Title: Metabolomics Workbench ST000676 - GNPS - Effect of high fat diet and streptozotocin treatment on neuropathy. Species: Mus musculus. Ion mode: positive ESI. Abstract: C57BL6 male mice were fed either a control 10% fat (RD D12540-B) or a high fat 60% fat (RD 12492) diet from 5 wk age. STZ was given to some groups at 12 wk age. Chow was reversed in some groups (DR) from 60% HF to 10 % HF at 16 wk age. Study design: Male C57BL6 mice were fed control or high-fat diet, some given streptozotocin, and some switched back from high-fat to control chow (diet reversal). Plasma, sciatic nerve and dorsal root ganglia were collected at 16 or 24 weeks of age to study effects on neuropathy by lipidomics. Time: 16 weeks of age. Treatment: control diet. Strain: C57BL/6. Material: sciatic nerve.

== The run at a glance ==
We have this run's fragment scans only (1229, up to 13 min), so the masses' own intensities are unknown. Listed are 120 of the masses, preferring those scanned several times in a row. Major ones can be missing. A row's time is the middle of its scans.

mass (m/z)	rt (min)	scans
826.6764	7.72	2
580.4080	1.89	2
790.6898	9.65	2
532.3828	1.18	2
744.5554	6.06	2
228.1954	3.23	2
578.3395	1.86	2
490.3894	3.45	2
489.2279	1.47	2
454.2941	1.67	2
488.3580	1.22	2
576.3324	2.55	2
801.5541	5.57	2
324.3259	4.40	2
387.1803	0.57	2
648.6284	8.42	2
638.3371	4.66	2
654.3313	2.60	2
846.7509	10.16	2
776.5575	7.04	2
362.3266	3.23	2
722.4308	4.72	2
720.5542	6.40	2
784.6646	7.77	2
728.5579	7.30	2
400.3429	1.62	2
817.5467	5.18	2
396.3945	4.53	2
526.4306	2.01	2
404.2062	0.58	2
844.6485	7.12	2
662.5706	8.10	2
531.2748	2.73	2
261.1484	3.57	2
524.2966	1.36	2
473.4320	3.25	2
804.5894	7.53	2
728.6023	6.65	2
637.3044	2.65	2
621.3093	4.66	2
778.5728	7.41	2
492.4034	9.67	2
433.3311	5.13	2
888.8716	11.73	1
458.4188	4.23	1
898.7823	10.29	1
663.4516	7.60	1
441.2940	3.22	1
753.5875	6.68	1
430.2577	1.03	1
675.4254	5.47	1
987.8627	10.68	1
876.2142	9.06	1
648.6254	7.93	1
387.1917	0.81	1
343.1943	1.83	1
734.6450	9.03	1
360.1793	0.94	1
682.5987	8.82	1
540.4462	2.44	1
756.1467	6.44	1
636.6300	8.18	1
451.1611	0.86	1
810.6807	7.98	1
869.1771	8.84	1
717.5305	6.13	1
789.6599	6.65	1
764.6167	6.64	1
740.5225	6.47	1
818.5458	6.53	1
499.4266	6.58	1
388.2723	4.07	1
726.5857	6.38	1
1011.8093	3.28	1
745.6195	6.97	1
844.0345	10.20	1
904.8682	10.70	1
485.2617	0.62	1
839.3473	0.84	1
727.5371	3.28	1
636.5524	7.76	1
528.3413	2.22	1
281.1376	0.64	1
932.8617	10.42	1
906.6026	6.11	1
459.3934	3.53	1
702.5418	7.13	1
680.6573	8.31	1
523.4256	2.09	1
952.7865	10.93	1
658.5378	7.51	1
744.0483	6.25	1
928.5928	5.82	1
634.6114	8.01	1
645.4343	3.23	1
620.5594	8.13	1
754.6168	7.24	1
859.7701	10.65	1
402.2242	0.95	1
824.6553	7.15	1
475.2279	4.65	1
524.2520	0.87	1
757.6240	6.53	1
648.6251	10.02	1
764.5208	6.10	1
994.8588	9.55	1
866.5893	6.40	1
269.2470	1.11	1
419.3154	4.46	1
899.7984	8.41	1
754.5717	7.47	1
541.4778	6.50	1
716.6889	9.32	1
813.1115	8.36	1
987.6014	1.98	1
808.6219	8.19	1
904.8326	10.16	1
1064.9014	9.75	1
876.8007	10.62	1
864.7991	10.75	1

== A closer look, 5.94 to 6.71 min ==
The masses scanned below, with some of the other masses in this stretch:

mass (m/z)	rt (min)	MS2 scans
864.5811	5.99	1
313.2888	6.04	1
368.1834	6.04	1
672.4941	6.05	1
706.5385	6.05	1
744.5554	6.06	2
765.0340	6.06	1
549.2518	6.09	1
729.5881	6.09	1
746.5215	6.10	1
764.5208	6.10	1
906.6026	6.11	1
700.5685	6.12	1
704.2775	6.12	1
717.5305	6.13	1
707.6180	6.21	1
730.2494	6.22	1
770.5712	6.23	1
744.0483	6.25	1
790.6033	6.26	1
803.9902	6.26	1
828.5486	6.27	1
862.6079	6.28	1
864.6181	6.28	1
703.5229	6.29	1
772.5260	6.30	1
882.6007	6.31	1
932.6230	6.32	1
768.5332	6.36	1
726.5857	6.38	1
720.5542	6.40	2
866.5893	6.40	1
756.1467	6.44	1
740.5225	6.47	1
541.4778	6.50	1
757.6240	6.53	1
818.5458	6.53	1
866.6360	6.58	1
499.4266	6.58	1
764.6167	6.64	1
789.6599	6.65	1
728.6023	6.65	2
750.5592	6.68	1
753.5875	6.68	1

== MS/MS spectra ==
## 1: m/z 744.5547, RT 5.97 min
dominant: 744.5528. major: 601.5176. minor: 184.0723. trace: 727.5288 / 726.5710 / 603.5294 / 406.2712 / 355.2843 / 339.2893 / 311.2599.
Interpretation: Best ion formula, uncertain: C41H79NO8P+.

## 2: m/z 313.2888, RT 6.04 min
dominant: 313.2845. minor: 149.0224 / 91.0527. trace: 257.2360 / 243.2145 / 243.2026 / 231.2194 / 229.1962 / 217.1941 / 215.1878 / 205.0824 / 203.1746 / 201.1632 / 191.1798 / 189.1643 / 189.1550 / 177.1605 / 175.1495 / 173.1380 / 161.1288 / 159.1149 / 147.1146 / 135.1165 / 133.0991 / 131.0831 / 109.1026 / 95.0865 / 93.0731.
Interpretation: Low-mass fragments fit 135.1165 C10H15+.

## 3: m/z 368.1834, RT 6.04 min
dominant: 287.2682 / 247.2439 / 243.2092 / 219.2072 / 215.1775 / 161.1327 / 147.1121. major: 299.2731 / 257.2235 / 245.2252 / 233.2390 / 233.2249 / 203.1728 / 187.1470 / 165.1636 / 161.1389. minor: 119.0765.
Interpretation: Low-mass fragments fit 165.1636 C12H21+, 161.1389 C6H17N4O+, 161.1327 C12H17+, 147.1121 C6H15N2O2+.

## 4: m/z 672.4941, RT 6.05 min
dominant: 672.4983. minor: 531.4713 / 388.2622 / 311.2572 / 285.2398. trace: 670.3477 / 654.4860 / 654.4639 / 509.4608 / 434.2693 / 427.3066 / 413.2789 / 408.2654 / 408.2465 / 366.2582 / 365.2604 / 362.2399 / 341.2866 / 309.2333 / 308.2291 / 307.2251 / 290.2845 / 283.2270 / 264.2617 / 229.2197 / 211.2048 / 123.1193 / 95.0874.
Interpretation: The ion is C37H71NO7P+.

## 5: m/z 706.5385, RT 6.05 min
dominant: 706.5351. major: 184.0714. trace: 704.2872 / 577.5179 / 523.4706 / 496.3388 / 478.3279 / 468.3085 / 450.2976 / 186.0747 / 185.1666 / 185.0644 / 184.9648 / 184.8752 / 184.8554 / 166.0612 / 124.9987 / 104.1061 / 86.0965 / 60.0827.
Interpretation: Best ion formula, uncertain: C38H77NO8P+. Another ion of the same compound would help confirm this.

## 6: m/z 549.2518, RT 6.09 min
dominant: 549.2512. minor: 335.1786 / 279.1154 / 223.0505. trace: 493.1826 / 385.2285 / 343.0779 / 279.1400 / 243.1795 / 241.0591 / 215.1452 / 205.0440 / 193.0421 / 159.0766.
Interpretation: [M+H]+ of C29H42O6P2; a weak lead is CC(C)(C)c1ccc(OP2OCC3(COP(Oc4ccccc4C(C)(C)C)OC3)CO2)c(C(C)(C)C)c1 or something close to it. A better scan would help confirm this.

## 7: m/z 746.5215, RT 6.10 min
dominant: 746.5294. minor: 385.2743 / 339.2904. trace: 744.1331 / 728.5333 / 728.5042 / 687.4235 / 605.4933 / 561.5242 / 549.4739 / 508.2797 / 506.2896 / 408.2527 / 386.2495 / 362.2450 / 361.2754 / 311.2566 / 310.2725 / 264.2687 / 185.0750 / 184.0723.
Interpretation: Tentative formulas, best first: C43H72NO9+, score 0.14.

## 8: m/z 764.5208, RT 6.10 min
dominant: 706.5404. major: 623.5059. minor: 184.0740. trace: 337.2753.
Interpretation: Neutral losses: C2H8NO4P to 623.5059. Best ion formula, uncertain: C43H75NO8P+.

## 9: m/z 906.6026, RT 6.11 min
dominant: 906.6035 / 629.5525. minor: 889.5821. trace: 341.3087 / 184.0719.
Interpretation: The ion is C47H89NO13P+. Likely class: Glycerophospholipids.

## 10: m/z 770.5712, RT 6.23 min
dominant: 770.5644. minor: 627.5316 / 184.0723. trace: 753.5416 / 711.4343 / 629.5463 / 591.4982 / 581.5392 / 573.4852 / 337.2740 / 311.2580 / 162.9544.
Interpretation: Best ion formula, uncertain: C43H81NO8P+.

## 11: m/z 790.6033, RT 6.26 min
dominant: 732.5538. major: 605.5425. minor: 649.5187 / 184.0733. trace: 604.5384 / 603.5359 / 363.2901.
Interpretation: Best ion formula, uncertain: C42H85N3O8P+. Another ion of the same compound would help confirm this.

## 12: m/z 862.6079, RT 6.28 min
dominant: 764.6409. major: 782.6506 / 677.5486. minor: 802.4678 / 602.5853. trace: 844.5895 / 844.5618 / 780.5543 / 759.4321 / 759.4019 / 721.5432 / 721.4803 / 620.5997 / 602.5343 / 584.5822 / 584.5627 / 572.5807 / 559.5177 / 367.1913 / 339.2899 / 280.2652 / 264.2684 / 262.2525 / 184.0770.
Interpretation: [M+H]+ of SHexCer 40:2;O2, C46H87NO11S.

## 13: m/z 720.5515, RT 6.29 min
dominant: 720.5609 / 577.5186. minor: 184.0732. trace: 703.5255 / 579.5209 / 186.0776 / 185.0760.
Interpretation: Tentative formulas, best first: C41H74N3O7+, score 0.29.

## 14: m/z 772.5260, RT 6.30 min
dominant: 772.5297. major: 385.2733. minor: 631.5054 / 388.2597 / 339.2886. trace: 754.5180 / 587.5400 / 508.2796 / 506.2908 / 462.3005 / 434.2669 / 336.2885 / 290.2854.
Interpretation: Neutral losses: C2H8NO4P to 631.5054. Likely the lipid PE O-40:9 (C45H74NO7P, [M+H]+).

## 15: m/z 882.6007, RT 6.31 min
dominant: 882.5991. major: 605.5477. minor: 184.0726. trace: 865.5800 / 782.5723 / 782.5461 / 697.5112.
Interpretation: Fragments are those of a phosphatidylinositol. Mass fits PI 36:1, C45H85O13P, as [M+NH4]+.

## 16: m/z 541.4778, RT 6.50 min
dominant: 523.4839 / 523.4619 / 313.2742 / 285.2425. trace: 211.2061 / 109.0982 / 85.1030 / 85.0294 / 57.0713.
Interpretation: Best ion formula, uncertain: C33H65O5+.

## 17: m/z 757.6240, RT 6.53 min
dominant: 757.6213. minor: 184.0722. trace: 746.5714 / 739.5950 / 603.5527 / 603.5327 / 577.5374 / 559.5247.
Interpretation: SM 38:2;O2, C43H85N2O6P, [M+H]+; sphingomyelin by its class-specific fragments.

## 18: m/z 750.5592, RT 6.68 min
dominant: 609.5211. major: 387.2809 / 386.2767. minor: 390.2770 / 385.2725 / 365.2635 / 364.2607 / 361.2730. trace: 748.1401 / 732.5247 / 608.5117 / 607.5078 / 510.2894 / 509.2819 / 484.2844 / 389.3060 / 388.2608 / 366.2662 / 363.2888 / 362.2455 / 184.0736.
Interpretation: Best ion formula, uncertain: C40H81NO9P+. A better scan would help confirm this.

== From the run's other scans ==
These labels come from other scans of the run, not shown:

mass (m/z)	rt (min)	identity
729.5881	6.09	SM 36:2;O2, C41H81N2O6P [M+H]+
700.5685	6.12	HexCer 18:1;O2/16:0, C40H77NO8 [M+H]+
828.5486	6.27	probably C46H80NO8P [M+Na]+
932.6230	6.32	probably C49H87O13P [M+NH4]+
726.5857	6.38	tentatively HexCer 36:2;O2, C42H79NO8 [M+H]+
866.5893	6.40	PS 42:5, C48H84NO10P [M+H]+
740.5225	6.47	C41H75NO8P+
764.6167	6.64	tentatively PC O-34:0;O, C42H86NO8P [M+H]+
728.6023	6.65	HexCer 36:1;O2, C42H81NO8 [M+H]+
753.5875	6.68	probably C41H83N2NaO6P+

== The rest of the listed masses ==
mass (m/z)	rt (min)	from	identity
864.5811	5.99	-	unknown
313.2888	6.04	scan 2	unknown
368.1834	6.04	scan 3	unknown
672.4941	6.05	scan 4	C37H71NO7P+
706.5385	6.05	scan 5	tentatively C38H77NO8P+
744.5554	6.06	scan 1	tentatively C41H79NO8P+
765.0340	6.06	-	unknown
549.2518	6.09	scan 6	tentatively CC(C)(C)c1ccc(OP2OCC3(COP(Oc4ccccc4C(C)(C)C)OC3)CO2)c(C(C)(C)C)c1 or an isomer, C29H42O6P2 [M+H]+, usually a lab contaminant
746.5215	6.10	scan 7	unknown
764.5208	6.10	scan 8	tentatively C43H75NO8P+
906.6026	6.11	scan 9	C47H89NO13P+
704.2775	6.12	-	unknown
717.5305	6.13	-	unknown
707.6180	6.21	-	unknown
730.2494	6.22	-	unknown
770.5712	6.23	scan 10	tentatively C43H81NO8P+
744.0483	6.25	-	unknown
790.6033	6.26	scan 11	tentatively C42H85N3O8P+
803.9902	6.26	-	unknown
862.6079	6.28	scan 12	SHexCer 40:2;O2, C46H87NO11S [M+H]+
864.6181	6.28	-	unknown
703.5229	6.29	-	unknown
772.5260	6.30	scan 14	likely PE O-40:9, C45H74NO7P [M+H]+
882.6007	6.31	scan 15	PI 36:1, C45H85O13P [M+NH4]+
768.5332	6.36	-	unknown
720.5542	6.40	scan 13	unknown
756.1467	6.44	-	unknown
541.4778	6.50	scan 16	tentatively C33H65O5+
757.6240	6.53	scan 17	SM 38:2;O2, C43H85N2O6P [M+H]+
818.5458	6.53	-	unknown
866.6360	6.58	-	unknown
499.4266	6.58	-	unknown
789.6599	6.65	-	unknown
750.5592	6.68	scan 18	tentatively C40H81NO9P+